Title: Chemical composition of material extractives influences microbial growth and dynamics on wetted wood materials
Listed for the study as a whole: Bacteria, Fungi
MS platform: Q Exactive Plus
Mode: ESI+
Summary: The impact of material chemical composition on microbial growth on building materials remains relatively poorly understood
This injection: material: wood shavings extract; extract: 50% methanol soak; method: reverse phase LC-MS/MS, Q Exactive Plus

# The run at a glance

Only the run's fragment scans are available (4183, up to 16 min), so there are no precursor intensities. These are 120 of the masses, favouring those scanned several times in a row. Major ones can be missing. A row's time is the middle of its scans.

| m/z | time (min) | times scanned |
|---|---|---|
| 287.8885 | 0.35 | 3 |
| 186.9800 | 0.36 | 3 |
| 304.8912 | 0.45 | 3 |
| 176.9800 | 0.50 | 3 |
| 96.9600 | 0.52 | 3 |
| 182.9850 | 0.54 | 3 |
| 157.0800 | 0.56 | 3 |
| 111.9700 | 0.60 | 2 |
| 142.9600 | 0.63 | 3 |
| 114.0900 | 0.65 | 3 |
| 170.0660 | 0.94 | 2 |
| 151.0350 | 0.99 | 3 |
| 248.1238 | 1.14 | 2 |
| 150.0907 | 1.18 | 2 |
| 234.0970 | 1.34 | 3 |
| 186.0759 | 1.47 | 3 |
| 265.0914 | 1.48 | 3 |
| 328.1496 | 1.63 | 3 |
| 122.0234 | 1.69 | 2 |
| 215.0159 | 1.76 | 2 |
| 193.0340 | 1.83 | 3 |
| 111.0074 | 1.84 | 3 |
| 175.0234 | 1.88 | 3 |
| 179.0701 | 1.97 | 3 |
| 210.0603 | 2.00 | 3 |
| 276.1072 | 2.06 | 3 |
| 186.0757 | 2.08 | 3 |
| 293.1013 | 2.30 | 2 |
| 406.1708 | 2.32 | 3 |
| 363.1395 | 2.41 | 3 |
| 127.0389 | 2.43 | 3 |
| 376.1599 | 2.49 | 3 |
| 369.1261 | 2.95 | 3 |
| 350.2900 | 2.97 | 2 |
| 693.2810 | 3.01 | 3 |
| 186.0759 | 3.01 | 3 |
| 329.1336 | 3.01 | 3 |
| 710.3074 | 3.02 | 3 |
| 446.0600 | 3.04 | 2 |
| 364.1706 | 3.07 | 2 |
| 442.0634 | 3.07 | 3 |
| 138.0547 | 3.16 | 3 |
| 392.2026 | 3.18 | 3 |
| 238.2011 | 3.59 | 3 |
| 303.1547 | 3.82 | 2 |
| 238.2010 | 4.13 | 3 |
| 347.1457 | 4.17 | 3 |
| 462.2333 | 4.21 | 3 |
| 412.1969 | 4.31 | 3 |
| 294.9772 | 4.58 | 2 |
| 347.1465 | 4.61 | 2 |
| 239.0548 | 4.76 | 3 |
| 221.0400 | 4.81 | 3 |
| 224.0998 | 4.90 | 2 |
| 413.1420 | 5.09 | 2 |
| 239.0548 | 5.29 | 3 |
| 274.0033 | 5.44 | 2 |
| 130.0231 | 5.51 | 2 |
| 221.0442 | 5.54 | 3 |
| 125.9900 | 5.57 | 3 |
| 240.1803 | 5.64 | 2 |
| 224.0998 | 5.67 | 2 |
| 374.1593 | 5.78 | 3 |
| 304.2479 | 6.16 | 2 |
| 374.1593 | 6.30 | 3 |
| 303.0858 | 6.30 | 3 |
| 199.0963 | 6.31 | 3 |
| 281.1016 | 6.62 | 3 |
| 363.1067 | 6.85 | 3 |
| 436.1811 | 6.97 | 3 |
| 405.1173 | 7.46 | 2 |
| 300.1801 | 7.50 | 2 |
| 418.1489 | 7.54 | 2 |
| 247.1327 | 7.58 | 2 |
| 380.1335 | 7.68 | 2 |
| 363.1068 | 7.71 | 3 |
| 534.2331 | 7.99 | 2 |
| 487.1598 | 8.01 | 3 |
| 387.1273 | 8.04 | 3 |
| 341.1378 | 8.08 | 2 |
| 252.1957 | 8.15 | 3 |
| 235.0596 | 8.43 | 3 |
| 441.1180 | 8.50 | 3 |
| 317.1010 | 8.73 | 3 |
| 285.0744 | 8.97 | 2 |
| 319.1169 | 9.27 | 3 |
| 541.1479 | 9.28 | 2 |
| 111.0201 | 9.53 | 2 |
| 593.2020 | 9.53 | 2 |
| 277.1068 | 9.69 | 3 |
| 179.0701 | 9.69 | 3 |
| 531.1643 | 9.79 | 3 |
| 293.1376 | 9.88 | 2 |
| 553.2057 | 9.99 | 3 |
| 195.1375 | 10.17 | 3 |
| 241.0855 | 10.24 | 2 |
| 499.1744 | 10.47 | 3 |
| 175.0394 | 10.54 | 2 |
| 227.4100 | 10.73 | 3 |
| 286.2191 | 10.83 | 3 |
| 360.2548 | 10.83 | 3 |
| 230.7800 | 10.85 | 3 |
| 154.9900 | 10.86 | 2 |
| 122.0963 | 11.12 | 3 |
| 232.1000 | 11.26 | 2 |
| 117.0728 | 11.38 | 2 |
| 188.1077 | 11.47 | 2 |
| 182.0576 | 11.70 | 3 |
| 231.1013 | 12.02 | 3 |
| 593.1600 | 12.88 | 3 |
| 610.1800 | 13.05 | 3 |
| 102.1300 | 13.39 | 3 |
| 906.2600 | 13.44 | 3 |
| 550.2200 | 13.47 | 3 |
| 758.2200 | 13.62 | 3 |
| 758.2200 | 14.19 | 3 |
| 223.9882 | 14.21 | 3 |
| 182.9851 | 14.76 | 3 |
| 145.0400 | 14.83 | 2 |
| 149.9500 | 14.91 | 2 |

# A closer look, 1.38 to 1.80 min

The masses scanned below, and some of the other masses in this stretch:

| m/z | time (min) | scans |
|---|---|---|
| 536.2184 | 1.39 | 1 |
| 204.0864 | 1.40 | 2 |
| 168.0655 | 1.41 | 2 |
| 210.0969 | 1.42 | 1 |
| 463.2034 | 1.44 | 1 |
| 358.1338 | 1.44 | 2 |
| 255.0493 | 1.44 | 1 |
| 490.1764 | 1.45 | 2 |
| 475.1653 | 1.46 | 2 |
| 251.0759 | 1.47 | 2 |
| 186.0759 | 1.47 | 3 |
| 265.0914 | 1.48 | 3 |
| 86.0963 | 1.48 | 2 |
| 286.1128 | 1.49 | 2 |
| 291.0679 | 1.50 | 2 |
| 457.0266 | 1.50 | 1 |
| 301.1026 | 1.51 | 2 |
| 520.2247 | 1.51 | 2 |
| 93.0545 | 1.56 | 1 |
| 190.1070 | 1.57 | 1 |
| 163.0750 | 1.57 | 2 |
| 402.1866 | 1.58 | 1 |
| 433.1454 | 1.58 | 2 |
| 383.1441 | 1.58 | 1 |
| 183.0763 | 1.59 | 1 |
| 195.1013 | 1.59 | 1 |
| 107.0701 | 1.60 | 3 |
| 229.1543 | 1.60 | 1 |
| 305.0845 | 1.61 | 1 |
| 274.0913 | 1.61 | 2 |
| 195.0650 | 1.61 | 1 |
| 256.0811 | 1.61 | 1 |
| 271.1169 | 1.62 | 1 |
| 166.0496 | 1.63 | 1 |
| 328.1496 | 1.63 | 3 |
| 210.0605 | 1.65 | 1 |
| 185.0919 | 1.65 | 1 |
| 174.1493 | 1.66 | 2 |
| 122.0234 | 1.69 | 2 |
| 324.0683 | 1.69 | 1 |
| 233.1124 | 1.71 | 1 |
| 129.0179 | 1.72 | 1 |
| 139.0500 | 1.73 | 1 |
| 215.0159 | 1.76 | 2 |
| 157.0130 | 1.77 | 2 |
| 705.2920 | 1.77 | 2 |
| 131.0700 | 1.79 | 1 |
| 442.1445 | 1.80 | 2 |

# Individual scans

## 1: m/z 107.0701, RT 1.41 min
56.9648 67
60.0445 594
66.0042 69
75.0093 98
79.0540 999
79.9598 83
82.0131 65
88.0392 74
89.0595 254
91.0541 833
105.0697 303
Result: Likely formula C4H10O3 ([M+H]+, ion C4H11O3+). Some main peaks are unassigned, so the spectrum may be mixed.

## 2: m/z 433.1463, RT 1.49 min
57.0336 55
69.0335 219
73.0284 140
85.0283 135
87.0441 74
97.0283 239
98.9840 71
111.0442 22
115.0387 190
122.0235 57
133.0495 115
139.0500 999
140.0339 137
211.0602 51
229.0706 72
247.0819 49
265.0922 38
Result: Best ion formula, uncertain: C17H25N2O11+.
Annotated peaks: 57.0336 C3H5O+; 69.0335 C4H5O+; 73.0284 C3H5O2+; 85.0283 C4H5O2+; 87.0441 C4H7O2+; 97.0283 C5H5O2+; 115.0387 C5H7O3+; 122.0235 C6H4NO2+; 133.0495 C5H9O4+; 139.0500 C6H7N2O2+; 140.0339 C6H6NO3+; 211.0602 C10H11O5+; 229.0706 C10H13O6+; 247.0819 C10H15O7+

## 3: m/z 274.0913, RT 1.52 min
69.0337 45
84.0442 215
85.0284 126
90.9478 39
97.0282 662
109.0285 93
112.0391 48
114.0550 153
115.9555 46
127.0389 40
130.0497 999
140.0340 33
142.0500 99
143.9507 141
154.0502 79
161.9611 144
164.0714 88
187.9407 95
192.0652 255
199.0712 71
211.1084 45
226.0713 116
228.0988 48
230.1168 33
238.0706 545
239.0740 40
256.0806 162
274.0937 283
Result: Best ion formula, uncertain: C11H16NO7+.
Annotated peaks: 69.0337 C4H5O+; 84.0442 C4H6NO+; 85.0284 C4H5O2+; 97.0282 C5H5O2+; 109.0285 C6H5O2+; 112.0391 C5H6NO2+; 114.0550 C5H8NO2+; 130.0497 C5H8NO3+; 142.0500 C6H8NO3+; 154.0502 C7H8NO3+; 164.0714 C9H10NO2+; 192.0652 C10H10NO3+; 226.0713 C10H12NO5+ loss of CH4O2; 238.0706 C11H12NO5+ loss of 2 H2O; 256.0806 C11H14NO6+ loss of H2O; 274.0937 precursor

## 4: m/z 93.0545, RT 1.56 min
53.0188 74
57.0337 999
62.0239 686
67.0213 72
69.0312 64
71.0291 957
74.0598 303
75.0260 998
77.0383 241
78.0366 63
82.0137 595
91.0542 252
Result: Tentatively Glycerol, OCC(O)CO (C3H8O3, [M+H]+). Some main peaks are unassigned, so the spectrum may be mixed.

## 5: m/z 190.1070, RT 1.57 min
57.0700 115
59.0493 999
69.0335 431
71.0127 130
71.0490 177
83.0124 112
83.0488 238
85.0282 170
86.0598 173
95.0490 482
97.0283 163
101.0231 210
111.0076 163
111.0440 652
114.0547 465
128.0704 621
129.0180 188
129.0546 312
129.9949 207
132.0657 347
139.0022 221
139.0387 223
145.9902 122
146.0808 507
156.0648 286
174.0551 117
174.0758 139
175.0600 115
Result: Best ion formula, uncertain: C8H16NO4+.
Annotated peaks: 57.0700 C4H9+; 59.0493 C3H7O+; 69.0335 C4H5O+; 71.0127 C3H3O2+; 71.0490 C4H7O+; 83.0124 C4H3O2+; 83.0488 C5H7O+; 85.0282 C4H5O2+; 86.0598 C4H8NO+; 95.0490 C6H7O+; 97.0283 C5H5O2+; 101.0231 C4H5O3+ loss of C4H11NO; 111.0440 C6H7O2+; 114.0547 C5H8NO2+ loss of C3H8O2; 128.0704 C6H10NO2+ loss of C2H6O2; 129.0546 C6H9O3+ loss of C2H7NO; 132.0657 C5H10NO3+ loss of C3H6O; 146.0808 C6H12NO3+ loss of C2H4O; 156.0648 C7H10NO3+; 174.0758 C7H12NO4+ loss of CH4

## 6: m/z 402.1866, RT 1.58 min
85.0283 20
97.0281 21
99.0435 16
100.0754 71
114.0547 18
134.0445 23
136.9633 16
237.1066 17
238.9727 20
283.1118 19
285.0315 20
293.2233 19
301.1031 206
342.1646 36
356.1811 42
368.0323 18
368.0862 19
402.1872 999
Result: Neutral losses: CH2O2 to 356.1811, C2H4O2 to 342.1646. Tentative formulas, best first: C17H28N3O8+, score 0.54. The first would be C17H27N3O8 as [M+H]+. If C17H28N3O8+: assigned ions: 356.1811 C16H26N3O6+, 342.1646 C15H24N3O6+, 301.1031 C12H17N2O7+, 283.1118 C9H19N2O8+, 237.1066 C8H17N2O6+, 134.0445 C4H8NO4+, 114.0547 C5H8NO2+, 100.0754 C5H10NO+, 99.0435 C5H7O2+, 97.0281 C5H5O2+, 85.0283 C4H5O2+.

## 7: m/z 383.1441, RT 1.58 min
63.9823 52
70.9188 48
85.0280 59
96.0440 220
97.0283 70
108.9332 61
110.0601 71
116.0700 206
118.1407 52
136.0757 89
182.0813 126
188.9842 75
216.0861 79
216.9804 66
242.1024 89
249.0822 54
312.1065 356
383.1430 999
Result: Fragments with one fitting formula: 116.0700 C5H10NO2+. Tentative formulas, best first: C17H23N2O8+, score 0.37.

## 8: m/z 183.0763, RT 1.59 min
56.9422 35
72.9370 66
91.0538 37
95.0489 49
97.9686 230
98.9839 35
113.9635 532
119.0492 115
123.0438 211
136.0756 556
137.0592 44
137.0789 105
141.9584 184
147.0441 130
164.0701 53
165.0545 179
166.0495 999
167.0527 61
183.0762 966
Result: Likely formula C8H10N2O3 ([M+H]+, ion C8H11N2O3+).

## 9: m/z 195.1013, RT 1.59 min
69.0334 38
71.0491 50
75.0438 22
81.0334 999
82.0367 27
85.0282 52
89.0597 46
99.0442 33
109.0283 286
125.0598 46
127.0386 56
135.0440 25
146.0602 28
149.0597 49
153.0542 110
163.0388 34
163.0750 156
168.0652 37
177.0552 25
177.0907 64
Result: Likely formula C11H14O3 ([M+H]+, ion C11H15O3+).
Annotated peaks: 71.0491 C4H7O+; 81.0334 C5H5O+; 85.0282 C4H5O2+; 109.0283 C6H5O2+ loss of C5H10O; 125.0598 C7H9O2+ loss of C4H6O; 127.0386 C6H7O3+ loss of C5H8; 149.0597 C9H9O2+ loss of C2H6O; 153.0542 C8H9O3+ loss of C3H6; 163.0750 C10H11O2+ loss of CH4O; 177.0907 C11H13O2+ loss of H2O

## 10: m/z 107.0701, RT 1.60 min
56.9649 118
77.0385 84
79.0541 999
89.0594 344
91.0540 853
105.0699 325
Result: The ion is C4H11O3+. Some main peaks are unassigned, so the spectrum may be mixed.

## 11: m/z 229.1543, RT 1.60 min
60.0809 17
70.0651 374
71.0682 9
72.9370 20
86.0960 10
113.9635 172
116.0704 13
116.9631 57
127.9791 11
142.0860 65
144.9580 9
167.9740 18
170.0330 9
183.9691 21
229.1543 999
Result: Likely formula C11H20N2O3 ([M+H]+, ion C11H21N2O3+).
Annotated peaks: 60.0809 C3H10N+; 70.0651 C4H8N+; 142.0860 C7H12NO2+ loss of C4H9NO; 229.1543 precursor

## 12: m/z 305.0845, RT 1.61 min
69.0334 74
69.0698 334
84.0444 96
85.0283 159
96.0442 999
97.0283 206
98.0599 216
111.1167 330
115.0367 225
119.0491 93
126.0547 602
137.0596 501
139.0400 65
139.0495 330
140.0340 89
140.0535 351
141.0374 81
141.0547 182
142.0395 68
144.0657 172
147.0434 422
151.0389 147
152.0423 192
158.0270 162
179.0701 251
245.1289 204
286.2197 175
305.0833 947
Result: Fragments with one fitting formula: 144.0657 C6H10NO3+, 140.0340 C6H6NO3+, 85.0283 C4H5O2+, 84.0444 C4H6NO+, 69.0698 C5H9+.

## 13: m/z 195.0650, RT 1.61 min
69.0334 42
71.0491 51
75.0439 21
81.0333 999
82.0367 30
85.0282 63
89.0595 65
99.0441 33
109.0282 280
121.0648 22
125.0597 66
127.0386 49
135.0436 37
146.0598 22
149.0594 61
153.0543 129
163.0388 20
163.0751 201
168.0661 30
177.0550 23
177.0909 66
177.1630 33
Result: The ion is C10H11O4+.
Annotated peaks: 69.0334 C4H5O+; 71.0491 C4H7O+; 81.0333 C5H5O+; 85.0282 C4H5O2+; 109.0282 C6H5O2+ loss of C4H6O2; 125.0597 C7H9O2+ loss of C3H2O2; 127.0386 C6H7O3+ loss of C4H4O; 149.0594 C9H9O2+ loss of CH2O2; 153.0543 C8H9O3+ loss of C2H2O

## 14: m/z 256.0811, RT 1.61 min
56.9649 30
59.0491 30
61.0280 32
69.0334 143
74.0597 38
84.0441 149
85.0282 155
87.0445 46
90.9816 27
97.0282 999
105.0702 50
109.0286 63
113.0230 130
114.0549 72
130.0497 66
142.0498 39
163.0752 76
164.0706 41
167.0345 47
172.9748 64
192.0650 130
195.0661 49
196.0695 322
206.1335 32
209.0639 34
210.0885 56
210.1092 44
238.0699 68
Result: Best ion formula, uncertain: C11H14NO6+.
Annotated peaks: 69.0334 C4H5O+; 84.0441 C4H6NO+; 85.0282 C4H5O2+; 87.0445 C4H7O2+; 97.0282 C5H5O2+; 105.0702 C8H9+; 109.0286 C6H5O2+; 113.0230 C5H5O3+; 114.0549 C5H8NO2+; 130.0497 C5H8NO3+; 163.0752 C10H11O2+ loss of CH3NO4; 164.0706 C9H10NO2+ loss of C2H4O4; 167.0345 C8H7O4+ loss of C3H7NO2; 192.0650 C10H10NO3+ loss of CH2O2 + H2O; 195.0661 C10H11O4+ loss of CH3NO2; 238.0699 C11H12NO5+ loss of H2O

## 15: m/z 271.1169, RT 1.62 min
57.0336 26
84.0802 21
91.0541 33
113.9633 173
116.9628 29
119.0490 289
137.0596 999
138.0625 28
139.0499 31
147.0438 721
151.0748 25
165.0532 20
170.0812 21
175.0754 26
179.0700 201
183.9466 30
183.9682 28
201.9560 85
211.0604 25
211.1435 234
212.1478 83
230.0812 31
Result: Likely formula C13H18O6 ([M+H]+, ion C13H19O6+).
Annotated peaks: 119.0490 C8H7O+; 137.0596 C8H9O2+; 147.0438 C9H7O2+; 179.0700 C10H11O3+ loss of C3H8O3

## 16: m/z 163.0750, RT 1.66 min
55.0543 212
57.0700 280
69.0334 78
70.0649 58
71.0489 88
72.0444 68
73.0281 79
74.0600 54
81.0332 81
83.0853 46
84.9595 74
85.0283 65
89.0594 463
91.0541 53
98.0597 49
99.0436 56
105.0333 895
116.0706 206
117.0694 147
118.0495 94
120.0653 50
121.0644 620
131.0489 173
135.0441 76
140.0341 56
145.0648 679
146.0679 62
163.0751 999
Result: The ion is C10H11O2+.
Annotated peaks: 55.0543 C4H7+; 69.0334 C4H5O+ loss of C6H6O; 71.0489 C4H7O+ loss of C6H4O; 73.0281 C3H5O2+ loss of C7H6; 81.0332 C5H5O+ loss of C5H6O; 85.0283 C4H5O2+ loss of C6H6; 91.0541 C7H7+ loss of C3H4O2; 99.0436 C5H7O2+ loss of C5H4; 105.0333 C7H5O+ loss of C3H6O; 117.0694 C9H9+ loss of CH2O2; 121.0644 C8H9O+ loss of C2H2O; 131.0489 C9H7O+ loss of CH4O; 135.0441 C8H7O2+ loss of C2H4; 145.0648 C10H9O+ loss of H2O; 163.0751 precursor

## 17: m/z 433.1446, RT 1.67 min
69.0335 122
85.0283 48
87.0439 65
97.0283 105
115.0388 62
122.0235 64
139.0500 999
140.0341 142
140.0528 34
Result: Best ion formula, uncertain: C17H25N2O11+.
Annotated peaks: 69.0335 C4H5O+; 85.0283 C4H5O2+; 87.0439 C4H7O2+; 97.0283 C5H5O2+; 115.0388 C5H7O3+; 122.0235 C6H4NO2+; 139.0500 C6H7N2O2+; 140.0341 C6H6NO3+

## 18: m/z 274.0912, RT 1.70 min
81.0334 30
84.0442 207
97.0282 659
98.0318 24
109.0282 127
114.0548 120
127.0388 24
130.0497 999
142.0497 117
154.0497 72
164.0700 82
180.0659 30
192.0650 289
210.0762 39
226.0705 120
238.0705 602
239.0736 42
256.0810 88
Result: The ion is C11H16NO7+.
Annotated peaks: 84.0442 C4H6NO+; 97.0282 C5H5O2+; 109.0282 C6H5O2+; 114.0548 C5H8NO2+; 130.0497 C5H8NO3+; 142.0497 C6H8NO3+; 154.0497 C7H8NO3+; 164.0700 C9H10NO2+; 192.0650 C10H10NO3+; 226.0705 C10H12NO5+ loss of CH4O2; 238.0705 C11H12NO5+ loss of 2 H2O; 256.0810 C11H14NO6+ loss of H2O
Possible structures for C11H17NO8 [M+H-H2O]+ (probability): N-Fructosyl pyroglutamate, O=C(O)C1CCC(=O)N1CC1(O)OC(CO)C(O)C1O 12%; O=C(O)C1CCC(=O)N1CC1(O)OCC(O)C(O)C1O 7%; O=C(CN1C(=O)CCC1C(=O)O)C(O)C(O)C(O)CO 4%; something else 77%

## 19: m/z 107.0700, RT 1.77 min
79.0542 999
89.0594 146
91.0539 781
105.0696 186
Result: The ion is C4H11O3+. Some main peaks are unassigned, so the spectrum may be mixed.

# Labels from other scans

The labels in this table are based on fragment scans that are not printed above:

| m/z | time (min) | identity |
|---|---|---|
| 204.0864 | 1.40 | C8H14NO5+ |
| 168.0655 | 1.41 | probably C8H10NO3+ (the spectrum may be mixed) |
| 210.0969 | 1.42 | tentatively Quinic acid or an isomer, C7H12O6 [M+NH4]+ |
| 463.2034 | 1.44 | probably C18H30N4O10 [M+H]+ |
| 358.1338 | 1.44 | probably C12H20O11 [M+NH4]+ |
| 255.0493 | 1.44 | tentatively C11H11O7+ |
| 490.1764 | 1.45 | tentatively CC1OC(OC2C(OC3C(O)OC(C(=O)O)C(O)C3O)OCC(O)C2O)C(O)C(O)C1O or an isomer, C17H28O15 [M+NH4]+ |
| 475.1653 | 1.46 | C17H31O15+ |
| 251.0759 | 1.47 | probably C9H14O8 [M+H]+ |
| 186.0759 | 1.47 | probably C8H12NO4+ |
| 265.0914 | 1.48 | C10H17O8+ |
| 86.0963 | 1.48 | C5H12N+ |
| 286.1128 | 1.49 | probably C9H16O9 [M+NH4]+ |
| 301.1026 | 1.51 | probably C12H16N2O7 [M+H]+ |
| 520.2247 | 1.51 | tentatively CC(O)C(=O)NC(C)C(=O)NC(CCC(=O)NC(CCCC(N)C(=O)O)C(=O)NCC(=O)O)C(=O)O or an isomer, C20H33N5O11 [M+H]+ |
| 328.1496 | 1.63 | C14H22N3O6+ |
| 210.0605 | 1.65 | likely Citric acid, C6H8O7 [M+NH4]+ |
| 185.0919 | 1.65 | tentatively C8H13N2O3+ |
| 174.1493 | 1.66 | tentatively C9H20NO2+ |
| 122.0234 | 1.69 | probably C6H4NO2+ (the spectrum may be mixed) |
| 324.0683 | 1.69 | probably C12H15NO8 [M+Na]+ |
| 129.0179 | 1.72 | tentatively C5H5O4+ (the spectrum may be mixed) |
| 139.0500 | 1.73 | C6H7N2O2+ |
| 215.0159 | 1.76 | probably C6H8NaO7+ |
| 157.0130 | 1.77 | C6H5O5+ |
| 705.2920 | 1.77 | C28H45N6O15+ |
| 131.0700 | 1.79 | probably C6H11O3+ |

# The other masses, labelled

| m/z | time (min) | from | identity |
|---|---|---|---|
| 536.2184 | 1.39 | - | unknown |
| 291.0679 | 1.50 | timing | probably [M+Na]+ of the molecule that gives 286.1128 (C9H16O9) |
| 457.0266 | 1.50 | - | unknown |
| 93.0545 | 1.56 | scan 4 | tentatively Glycerol, C3H8O3 [M+H]+ (the spectrum may be mixed) |
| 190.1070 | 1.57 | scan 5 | tentatively C8H16NO4+ |
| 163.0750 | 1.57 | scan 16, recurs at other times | C10H11O2+ (perhaps background, or a peak's tail) |
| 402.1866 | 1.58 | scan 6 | unknown |
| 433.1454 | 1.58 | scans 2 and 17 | tentatively C17H25N2O11+ |
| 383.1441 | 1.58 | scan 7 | unknown |
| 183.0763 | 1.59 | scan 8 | probably C8H10N2O3 [M+H]+ |
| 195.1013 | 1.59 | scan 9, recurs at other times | probably C11H14O3 [M+H]+ (perhaps background, or a peak's tail) |
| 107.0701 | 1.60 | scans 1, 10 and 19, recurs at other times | probably C4H10O3 [M+H]+ (the spectrum may be mixed) (perhaps background, or a peak's tail) |
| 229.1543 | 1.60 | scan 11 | probably C11H20N2O3 [M+H]+ |
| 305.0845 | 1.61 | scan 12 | unknown |
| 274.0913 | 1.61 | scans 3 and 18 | tentatively C11H16NO7+ |
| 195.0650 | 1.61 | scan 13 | C10H11O4+ |
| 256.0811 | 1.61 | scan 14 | tentatively C11H14NO6+ |
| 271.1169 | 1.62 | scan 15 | probably C13H18O6 [M+H]+ |
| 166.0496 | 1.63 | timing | probably [M+H-NH3]+ of the molecule that gives 183.0763 (C8H10N2O3) |
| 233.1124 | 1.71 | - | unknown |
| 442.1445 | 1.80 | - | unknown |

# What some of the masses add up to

- At 1.49 min, 2 masses probably come from one molecule, C9H16O9: 286.1128 [M+NH4]+ and 291.0679 [M+Na]+.
- At 1.59 min, 2 masses probably come from one molecule, C8H10N2O3: 183.0763 [M+H]+ and 166.0496 [M+H-NH3]+.